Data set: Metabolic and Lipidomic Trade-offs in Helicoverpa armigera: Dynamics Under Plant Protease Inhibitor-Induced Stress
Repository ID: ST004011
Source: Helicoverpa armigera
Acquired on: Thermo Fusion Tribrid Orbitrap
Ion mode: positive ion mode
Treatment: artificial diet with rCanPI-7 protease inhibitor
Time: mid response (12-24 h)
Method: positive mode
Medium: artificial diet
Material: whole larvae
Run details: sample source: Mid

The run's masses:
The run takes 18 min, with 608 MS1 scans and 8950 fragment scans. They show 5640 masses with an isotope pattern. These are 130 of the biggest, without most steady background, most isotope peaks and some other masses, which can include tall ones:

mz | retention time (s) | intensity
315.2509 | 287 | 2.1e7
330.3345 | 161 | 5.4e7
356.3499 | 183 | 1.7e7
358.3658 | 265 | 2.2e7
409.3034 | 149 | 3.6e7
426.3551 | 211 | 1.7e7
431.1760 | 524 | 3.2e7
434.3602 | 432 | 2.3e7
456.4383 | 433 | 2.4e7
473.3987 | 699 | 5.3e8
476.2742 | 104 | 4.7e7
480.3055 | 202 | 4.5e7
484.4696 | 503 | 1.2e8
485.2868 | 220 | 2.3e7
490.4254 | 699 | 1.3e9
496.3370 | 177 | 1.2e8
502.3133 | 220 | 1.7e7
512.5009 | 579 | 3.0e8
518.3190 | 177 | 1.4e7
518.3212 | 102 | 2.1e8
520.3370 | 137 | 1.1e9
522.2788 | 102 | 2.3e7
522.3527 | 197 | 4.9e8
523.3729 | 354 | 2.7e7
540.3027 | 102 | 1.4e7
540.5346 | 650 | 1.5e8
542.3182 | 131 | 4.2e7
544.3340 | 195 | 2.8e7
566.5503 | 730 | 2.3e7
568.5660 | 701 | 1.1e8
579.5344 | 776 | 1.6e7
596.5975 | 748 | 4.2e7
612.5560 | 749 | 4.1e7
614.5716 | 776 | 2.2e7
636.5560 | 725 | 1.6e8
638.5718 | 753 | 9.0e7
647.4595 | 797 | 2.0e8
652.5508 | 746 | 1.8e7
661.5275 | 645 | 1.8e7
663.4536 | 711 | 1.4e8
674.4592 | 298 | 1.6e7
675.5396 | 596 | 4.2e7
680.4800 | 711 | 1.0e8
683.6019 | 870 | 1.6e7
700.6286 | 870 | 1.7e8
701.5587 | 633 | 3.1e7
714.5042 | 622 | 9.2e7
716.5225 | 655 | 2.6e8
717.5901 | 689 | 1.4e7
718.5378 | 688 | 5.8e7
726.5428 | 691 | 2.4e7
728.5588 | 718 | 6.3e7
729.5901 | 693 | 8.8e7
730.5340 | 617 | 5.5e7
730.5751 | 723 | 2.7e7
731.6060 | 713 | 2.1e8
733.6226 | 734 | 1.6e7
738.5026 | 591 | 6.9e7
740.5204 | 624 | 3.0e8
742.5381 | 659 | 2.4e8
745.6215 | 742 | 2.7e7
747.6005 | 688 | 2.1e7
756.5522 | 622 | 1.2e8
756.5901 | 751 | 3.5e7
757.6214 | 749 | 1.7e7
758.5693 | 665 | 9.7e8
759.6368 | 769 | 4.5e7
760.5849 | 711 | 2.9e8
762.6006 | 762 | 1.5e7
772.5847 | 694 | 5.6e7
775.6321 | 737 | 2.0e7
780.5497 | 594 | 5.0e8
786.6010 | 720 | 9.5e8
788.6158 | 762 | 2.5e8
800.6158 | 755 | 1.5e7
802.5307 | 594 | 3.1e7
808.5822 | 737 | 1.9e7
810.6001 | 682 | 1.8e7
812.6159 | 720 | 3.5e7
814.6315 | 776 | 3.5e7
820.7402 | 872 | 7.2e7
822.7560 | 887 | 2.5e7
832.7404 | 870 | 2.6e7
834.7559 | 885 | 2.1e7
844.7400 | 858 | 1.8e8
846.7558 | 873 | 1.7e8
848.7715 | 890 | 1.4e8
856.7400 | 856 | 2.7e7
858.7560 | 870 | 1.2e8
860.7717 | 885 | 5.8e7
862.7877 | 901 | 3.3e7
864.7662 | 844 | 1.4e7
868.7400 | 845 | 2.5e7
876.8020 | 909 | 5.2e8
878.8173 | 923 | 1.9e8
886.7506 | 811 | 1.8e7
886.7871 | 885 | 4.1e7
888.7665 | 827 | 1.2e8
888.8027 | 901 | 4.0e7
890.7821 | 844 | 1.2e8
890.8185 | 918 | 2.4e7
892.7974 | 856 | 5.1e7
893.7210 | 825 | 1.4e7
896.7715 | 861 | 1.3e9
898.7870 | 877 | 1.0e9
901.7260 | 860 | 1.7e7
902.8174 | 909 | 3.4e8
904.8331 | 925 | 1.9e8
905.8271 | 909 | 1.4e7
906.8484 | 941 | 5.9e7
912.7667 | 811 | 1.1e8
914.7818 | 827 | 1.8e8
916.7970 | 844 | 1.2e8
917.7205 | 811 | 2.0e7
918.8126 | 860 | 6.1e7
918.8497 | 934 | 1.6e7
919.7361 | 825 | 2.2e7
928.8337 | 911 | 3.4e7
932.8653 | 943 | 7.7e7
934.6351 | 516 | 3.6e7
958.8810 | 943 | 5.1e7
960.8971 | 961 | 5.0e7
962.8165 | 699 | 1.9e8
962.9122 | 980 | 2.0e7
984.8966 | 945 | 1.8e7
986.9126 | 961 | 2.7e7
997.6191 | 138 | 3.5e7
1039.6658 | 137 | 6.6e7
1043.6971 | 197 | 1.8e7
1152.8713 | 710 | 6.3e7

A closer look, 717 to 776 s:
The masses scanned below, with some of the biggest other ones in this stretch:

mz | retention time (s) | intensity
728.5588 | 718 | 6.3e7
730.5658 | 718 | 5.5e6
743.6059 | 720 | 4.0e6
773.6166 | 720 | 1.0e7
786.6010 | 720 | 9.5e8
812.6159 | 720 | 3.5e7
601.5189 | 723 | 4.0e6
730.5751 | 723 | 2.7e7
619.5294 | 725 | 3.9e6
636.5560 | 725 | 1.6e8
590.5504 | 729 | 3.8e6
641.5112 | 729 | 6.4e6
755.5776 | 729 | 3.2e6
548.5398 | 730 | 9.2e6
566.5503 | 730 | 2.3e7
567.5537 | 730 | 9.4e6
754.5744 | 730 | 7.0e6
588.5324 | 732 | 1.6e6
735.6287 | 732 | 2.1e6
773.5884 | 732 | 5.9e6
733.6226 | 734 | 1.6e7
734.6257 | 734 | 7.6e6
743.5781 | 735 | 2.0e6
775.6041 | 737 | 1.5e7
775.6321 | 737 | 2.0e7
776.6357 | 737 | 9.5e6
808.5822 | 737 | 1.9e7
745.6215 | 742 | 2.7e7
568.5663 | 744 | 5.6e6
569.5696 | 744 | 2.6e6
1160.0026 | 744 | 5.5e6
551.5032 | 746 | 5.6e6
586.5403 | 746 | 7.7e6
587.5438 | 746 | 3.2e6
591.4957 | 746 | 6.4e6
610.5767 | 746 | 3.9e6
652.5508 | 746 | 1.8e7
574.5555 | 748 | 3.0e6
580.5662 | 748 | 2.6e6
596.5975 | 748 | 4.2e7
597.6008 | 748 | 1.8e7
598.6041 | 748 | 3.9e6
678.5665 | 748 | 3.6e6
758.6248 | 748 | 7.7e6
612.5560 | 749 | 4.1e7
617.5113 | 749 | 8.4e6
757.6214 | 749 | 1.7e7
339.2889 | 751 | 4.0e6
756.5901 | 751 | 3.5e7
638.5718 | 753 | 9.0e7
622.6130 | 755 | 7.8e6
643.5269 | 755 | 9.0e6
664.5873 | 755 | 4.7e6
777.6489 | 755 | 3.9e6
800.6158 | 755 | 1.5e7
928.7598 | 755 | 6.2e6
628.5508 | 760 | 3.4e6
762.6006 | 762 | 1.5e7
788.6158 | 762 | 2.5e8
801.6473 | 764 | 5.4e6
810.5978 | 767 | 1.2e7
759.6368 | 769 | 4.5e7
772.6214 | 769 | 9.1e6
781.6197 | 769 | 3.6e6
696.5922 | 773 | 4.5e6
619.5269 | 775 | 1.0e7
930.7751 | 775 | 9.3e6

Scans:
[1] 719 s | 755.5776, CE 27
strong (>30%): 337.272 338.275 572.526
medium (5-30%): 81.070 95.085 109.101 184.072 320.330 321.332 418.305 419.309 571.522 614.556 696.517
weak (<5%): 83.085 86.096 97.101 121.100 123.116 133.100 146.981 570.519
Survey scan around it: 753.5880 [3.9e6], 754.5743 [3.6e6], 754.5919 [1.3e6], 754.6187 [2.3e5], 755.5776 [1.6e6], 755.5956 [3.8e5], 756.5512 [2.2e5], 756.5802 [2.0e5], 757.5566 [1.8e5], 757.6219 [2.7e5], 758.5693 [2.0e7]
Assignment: Ion formula probably C43H81NO7P+. What was isolated is the M+1 isotope of that ion. Estimated probability 0.82.

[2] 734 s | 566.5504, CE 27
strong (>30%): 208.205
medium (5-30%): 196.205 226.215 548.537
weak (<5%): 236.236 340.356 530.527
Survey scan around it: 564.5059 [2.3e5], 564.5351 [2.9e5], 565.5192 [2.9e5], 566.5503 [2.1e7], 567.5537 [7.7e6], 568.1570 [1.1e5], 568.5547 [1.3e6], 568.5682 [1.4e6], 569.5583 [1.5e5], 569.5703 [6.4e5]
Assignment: Tentatively the lipid Cer 36:1;O2 (C36H71NO3, [M+H]+). Estimated probability 0.64.
Annotated peaks: 196.205: C13H26N+; 208.205: C14H26N+; 226.215: C14H28NO+; 548.537: C36H70NO2+ (H2O lost)

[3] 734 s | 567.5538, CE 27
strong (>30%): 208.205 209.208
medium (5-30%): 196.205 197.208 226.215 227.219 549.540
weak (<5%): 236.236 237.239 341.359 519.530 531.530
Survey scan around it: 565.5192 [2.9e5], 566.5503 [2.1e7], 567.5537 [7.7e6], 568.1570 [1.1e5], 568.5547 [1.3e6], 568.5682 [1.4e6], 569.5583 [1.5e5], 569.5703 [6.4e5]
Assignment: Tentatively the lipid Cer 36:1;O2 (C36H71NO3, [M+H]+). What was isolated is the M+1 isotope of that ion. Estimated probability 0.60.

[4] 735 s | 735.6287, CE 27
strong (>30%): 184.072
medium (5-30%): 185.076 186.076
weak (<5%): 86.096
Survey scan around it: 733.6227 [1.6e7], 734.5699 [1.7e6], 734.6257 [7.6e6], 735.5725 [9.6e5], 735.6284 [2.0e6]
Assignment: Probably SM 36:0;O2, C41H85N2O6P, as [M+H]+. What was isolated is the M+2 isotope of that ion. Estimated probability 0.89.

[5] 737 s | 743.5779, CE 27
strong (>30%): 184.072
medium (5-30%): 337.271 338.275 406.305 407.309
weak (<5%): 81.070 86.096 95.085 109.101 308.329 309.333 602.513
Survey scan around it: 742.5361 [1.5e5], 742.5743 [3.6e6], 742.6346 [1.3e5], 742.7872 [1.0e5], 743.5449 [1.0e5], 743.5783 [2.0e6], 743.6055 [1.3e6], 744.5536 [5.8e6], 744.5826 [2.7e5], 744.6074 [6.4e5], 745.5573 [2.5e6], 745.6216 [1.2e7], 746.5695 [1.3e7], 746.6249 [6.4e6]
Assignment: The ion is C42H81NO7P+. Estimated probability 0.97. Class: Glycerophospholipids. What was isolated is the M+1 isotope of that ion.

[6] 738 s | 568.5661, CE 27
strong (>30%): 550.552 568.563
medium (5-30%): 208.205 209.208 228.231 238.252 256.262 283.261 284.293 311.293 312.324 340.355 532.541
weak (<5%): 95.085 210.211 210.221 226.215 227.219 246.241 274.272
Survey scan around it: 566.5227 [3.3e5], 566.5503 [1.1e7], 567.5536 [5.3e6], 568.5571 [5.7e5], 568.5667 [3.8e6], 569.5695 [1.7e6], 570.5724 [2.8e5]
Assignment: Probably Cer 36:0;O2, C36H73NO3, as [M+H]+. Estimated probability 0.73.
Annotated peaks: 208.205: C14H26N+; 210.221: C14H28N+; 228.231: C14H30NO+; 238.252: C16H32N+; 256.262: C16H34NO+; 283.261: C18H35O2+; 284.293: C18H38NO+; 311.293: C20H39O2+; 312.324: C20H42NO+; 340.355: C22H46NO+; 532.541: C36H70NO+ (2 H2O lost); 550.552: C36H72NO2+ (H2O lost); 568.563: C36H74NO3+ (precursor)

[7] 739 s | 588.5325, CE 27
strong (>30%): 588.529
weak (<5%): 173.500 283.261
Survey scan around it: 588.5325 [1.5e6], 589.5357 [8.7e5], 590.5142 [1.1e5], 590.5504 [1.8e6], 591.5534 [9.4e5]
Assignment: Elutes with scan 2, and together they fit one molecule, C36H71NO3, as [M+H]+ there and [M+Na]+ here. The ion is then C36H71NNaO3+.

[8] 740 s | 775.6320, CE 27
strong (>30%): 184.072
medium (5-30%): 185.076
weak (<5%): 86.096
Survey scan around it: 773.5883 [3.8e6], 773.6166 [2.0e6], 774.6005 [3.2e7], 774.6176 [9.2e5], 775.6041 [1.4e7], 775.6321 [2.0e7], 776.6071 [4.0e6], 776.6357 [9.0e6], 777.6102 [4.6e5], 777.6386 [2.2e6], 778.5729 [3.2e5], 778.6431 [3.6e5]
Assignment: Probably SM 38:1;O3, C43H88N2O7P, as [M]+. Estimated probability 0.85.
Annotated peaks: 184.072: C5H15NO4P+

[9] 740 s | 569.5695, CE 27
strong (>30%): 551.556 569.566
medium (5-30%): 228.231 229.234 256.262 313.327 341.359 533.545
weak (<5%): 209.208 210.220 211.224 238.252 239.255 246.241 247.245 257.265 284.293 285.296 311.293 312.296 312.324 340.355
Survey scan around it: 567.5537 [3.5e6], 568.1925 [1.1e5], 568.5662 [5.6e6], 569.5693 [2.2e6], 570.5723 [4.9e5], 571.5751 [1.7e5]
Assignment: Tentatively the lipid Cer 36:0;O2 (C36H73NO3, [M+H]+). What was isolated is the M+1 isotope of that ion. Estimated probability 0.68.

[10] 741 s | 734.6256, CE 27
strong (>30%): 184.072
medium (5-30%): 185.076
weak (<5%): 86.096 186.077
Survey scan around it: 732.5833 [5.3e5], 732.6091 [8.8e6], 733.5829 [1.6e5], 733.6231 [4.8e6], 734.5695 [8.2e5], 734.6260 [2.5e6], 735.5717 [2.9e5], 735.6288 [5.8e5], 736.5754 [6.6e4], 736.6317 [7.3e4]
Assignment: [M+H]+ of SM 36:0;O2, C41H85N2O6P. What was isolated is the M+1 isotope of that ion. Estimated probability 0.93.

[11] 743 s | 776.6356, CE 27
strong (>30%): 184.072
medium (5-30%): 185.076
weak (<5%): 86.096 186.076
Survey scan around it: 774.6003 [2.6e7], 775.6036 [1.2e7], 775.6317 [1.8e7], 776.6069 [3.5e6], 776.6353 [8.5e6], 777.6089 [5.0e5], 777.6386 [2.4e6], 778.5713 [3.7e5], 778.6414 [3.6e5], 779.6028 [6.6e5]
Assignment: Probably SM 38:1;O3, C43H88N2O7P, as [M]+. What was isolated is the M+1 isotope of that ion. Estimated probability 0.77.

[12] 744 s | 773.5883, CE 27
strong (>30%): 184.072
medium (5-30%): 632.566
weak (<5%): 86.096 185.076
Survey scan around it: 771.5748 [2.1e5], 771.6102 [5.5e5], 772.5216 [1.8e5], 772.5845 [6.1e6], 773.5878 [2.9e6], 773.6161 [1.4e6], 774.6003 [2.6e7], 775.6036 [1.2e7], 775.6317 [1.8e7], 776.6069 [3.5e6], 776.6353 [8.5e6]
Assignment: The ion is C43H83NO8P+. Estimated probability 0.98. Class: Glycerophospholipids. What was isolated is the M+1 isotope of that ion.

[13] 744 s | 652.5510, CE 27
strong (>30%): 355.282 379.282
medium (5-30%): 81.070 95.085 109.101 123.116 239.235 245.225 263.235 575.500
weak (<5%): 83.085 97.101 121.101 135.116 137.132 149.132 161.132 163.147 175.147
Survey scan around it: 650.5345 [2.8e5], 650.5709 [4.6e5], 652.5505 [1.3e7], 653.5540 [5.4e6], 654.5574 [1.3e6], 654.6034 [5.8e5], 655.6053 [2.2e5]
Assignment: Ion formula probably C39H74NO6+.
Annotated peaks: 81.070: C6H9+; 95.085: C7H11+; 109.101: C8H13+; 123.116: C9H15+; 239.235: C16H31O+; 245.225: C18H29+; 263.235: C18H31O+; 355.282: C21H39O4+; 379.282: C23H39O4+; 575.500: C37H67O4+ (C2H7NO2 lost)

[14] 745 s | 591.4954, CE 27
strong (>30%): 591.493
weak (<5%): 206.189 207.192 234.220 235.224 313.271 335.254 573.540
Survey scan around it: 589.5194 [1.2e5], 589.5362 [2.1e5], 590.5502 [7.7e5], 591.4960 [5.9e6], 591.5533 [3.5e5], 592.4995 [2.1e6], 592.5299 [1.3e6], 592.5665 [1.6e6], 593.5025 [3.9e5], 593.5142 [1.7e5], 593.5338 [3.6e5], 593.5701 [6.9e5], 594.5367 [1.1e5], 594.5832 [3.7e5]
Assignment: Ion formula probably C35H68NaO5+.

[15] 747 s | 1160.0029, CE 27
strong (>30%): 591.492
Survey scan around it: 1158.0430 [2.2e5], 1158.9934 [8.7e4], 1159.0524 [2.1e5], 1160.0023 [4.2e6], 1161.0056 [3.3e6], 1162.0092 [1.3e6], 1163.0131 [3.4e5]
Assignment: Comes out with scan 14, and the two masses fit one molecule, C35H68O5, as [M+Na]+ there and [2M+Na]+ here. That would make the ion C70H136NaO10+.

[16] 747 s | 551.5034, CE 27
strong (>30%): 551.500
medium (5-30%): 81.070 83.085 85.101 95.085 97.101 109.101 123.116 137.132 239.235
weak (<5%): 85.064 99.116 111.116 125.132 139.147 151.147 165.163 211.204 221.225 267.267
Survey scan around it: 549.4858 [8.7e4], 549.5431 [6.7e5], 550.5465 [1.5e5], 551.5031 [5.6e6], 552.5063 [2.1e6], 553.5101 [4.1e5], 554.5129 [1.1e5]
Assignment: The ion is C35H67O4+. Estimated probability 1.00. Class: Glycerolipids.
Annotated peaks: 81.070: C6H9+; 83.085: C6H11+; 85.101: C6H13+; 95.085: C7H11+; 97.101: C7H13+; 109.101: C8H13+; 111.116: C8H15+; 123.116: C9H15+; 125.132: C9H17+; 137.132: C10H17+; 151.147: C11H19+; 165.163: C12H21+; 211.204: C14H27O+; 221.225: C16H29+; 239.235: C16H31O+; 551.500: C35H67O4+ (precursor)

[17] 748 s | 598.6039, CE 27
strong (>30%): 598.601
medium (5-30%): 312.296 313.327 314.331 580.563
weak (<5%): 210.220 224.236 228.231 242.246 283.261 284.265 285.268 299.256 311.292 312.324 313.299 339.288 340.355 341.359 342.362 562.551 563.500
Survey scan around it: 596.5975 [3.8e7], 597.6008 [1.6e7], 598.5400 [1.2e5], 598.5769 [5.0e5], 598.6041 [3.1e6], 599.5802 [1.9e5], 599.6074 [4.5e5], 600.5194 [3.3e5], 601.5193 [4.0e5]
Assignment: Ion formula probably C38H78NO3+. What was isolated is the M+2 isotope of that ion.

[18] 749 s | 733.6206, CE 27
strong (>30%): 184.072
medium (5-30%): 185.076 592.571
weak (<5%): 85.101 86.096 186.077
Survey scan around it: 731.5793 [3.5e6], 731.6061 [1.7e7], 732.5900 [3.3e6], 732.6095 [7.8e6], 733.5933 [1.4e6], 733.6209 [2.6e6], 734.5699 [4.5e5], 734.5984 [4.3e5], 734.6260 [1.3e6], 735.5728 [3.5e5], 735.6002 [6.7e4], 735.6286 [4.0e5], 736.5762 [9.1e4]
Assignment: C41H86N2O6P+; most likely C41H85N2O6P as [M+H]+. No structure assigned. Estimated probability 0.92. Class: Sphingolipids. A better scan would help confirm this.
Annotated peaks: 184.072: C5H15NO4P+

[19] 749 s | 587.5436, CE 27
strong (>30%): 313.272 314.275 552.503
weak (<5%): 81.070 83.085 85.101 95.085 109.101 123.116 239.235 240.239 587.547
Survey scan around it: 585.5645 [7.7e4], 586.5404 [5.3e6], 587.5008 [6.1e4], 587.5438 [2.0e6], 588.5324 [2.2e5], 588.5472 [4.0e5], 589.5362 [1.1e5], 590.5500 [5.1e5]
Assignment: Ion formula probably C35H72NO5+.

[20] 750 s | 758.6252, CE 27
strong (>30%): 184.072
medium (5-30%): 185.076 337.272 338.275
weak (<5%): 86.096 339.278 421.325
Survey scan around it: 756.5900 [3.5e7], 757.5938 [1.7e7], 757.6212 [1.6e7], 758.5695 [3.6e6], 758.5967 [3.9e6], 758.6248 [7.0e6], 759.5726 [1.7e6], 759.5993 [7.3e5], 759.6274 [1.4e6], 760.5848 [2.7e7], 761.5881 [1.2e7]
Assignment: [M+H]+ of SM 38:2;O2, C43H85N2O6P. What was isolated is the M+1 isotope of that ion. Estimated probability 0.91. The spectrum may be mixed.

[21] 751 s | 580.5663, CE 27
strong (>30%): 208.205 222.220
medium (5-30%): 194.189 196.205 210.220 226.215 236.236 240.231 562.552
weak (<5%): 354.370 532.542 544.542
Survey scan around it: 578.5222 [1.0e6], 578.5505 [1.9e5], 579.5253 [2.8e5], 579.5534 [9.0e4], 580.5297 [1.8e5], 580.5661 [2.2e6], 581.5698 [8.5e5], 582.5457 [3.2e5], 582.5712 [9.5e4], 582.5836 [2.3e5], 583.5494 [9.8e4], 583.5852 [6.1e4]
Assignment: Probably Cer 37:1;O2, C37H73NO3, as [M+H]+. Estimated probability 0.78.
Annotated peaks: 194.189: C13H24N+; 196.205: C13H26N+; 208.205: C14H26N+; 210.220: C14H28N+; 222.220: C15H28N+; 226.215: C14H28NO+; 236.236: C16H30N+; 240.231: C15H30NO+; 562.552: C37H72NO2+ (H2O lost)

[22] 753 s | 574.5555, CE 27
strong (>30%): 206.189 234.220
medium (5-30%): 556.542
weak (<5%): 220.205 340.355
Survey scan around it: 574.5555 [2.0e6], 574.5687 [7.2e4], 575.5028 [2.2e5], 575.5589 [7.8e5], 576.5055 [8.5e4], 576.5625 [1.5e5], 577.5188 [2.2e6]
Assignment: Probably Cer 38:2;O2, C38H73NO3, as [M+H-H2O]+. Estimated probability 0.73.
Annotated peaks: 206.189: C14H24N+; 234.220: C16H28N+; 556.542: C38H70NO+ (H2O lost)

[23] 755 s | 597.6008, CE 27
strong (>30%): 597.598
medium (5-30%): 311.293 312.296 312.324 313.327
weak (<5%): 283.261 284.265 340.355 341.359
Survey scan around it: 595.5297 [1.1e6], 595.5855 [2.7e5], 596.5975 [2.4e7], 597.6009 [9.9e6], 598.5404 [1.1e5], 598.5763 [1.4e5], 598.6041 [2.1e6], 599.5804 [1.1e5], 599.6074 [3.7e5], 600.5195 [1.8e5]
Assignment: The ion is C38H78NO3+. What was isolated is the M+1 isotope of that ion.

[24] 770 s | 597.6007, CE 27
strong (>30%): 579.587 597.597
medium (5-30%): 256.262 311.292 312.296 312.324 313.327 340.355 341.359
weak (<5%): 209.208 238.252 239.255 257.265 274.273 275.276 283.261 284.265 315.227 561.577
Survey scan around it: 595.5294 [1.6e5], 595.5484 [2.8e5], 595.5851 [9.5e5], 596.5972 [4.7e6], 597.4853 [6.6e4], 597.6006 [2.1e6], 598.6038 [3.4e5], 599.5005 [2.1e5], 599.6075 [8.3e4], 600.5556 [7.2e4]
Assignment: [M+H]+ of Cer 38:0;O2, C38H77NO3. What was isolated is the M+1 isotope of that ion. Estimated probability 0.92.

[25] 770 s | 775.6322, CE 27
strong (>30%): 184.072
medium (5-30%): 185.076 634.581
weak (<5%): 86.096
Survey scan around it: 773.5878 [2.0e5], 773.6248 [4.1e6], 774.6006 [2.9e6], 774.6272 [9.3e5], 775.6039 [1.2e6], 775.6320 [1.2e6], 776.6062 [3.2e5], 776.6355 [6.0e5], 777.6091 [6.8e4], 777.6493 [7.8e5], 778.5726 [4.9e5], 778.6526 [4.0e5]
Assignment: Probably SM 38:1;O3, C43H88N2O7P, as [M]+. Estimated probability 0.85.
Annotated peaks: 184.072: C5H15NO4P+

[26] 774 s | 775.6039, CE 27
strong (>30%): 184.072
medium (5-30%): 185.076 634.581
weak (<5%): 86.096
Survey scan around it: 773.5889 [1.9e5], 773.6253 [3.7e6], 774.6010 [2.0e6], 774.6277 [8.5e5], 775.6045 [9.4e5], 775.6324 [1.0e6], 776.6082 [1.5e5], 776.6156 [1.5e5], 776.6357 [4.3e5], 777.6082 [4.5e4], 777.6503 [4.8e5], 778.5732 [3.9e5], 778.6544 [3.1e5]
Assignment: Ion formula probably C42H84N2O8P+. This ion alone may not settle the call. Estimated probability 0.89. The spectrum may be mixed.
Annotated peaks: 184.072: C5H15NO4P+

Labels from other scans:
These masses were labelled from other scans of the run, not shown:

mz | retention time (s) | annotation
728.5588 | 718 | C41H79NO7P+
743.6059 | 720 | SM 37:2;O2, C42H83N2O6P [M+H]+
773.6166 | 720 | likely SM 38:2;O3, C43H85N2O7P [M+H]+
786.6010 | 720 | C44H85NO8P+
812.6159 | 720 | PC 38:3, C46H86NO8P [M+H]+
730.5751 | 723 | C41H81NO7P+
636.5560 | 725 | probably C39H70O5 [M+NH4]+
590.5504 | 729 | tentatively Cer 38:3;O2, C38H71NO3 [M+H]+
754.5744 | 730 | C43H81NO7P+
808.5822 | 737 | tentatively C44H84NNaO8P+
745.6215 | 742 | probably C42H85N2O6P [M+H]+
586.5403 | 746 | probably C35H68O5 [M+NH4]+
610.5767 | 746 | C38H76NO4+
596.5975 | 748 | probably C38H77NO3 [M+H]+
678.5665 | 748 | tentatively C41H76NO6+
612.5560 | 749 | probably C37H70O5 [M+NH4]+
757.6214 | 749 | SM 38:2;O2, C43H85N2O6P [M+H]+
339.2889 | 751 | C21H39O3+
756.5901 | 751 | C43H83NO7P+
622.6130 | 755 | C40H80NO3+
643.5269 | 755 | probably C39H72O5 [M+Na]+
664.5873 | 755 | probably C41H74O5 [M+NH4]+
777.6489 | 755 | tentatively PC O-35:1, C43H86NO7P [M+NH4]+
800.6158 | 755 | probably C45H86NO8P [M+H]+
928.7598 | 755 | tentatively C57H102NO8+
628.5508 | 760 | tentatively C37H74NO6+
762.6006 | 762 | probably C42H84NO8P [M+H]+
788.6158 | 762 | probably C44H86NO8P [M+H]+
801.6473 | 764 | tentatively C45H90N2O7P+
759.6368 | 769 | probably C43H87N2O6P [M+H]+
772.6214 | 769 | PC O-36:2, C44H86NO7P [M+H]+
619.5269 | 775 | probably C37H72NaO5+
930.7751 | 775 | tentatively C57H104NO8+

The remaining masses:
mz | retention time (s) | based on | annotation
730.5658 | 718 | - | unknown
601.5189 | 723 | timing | probably [M+H-H2O]+ of the molecule that gives 636.5560 (C39H70O5)
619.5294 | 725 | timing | probably [M+H]+ of the molecule that gives 636.5560 (C39H70O5)
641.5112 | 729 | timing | probably [M+Na]+ of the molecule that gives 636.5560 (C39H70O5)
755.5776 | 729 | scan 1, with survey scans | probably an isotope peak of 754.5744
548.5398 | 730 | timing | probably [M+H-H2O]+ of the molecule that gives 566.5503 (tentatively Cer 36:1;O2)
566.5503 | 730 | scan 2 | tentatively Cer 36:1;O2, C36H71NO3 [M+H]+
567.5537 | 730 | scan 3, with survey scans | probably an isotope peak of 566.5503
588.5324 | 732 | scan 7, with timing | probably [M+Na]+ of the molecule that gives 566.5503 (tentatively Cer 36:1;O2)
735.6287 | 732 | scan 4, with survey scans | probably an isotope peak of 733.6226
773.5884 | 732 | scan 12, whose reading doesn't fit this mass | unknown
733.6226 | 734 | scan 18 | probably C41H85N2O6P [M+H]+
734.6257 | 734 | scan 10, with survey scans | probably an isotope peak of 733.6226
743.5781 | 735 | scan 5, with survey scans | probably an isotope peak of 742.5744
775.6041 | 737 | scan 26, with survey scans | probably an isotope peak of 774.6008, and not the ion that its scan alone suggests
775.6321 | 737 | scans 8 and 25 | likely SM 38:1;O3, C43H88N2O7P [M]+
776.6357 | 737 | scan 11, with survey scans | probably an isotope peak of 775.6321
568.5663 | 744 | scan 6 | likely Cer 36:0;O2, C36H73NO3 [M+H]+
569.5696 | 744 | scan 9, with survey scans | probably an isotope peak of 568.5663
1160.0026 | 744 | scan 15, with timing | probably [2M+Na]+ of the molecule that gives 586.5403 (C35H68O5)
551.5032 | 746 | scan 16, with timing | probably [M+H-H2O]+ of the molecule that gives 586.5403 (C35H68O5)
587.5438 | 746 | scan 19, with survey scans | probably an isotope peak of 586.5403
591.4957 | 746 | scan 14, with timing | probably [M+Na]+ of the molecule that gives 586.5403 (C35H68O5)
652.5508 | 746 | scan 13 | tentatively C39H74NO6+
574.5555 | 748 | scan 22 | likely Cer 38:2;O2, C38H73NO3 [M+H-H2O]+
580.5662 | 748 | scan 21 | likely Cer 37:1;O2, C37H73NO3 [M+H]+
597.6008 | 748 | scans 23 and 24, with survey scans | probably an isotope peak of 596.5975
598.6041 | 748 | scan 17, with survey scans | probably an isotope peak of 596.5975
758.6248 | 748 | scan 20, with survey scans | probably an isotope peak of 757.6214
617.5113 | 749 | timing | probably [M+Na]+ of the molecule that gives 612.5560 (C37H70O5)
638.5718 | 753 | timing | probably [M+NH4]+ of the molecule that gives 643.5269 (C39H72O5)
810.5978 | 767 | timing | probably [M+Na]+ of the molecule that gives 788.6158 (C44H86NO8P)
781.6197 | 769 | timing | probably [M+Na]+ of the molecule that gives 759.6368 (C43H87N2O6P)
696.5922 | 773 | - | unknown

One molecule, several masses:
- At 725 s, 4 masses probably come from one molecule, C39H70O5: 636.5560 [M+NH4]+, 619.5294 [M+H]+, 641.5112 [M+Na]+ and 601.5189 [M+H-H2O]+.
- At 730 s, 3 masses probably come from one molecule, tentatively Cer 36:1;O2 (C36H71NO3): 566.5503 [M+H]+, 588.5324 [M+Na]+ and 548.5398 [M+H-H2O]+.
- At 746 s, 4 masses probably come from one molecule, C35H68O5: 586.5403 [M+NH4]+, 591.4957 [M+Na]+, 551.5032 [M+H-H2O]+ and 1160.0026 [2M+Na]+.
- At 749 s, 2 masses probably come from one molecule, C37H70O5: 612.5560 [M+NH4]+ and 617.5113 [M+Na]+.
- At 755 s, 2 masses probably come from one molecule, C39H72O5: 643.5269 [M+Na]+ and 638.5718 [M+NH4]+.
- At 762 s, 2 masses probably come from one molecule, C44H86NO8P: 788.6158 [M+H]+ and 810.5978 [M+Na]+.
- At 769 s, 2 masses probably come from one molecule, C43H87N2O6P: 759.6368 [M+H]+ and 781.6197 [M+Na]+.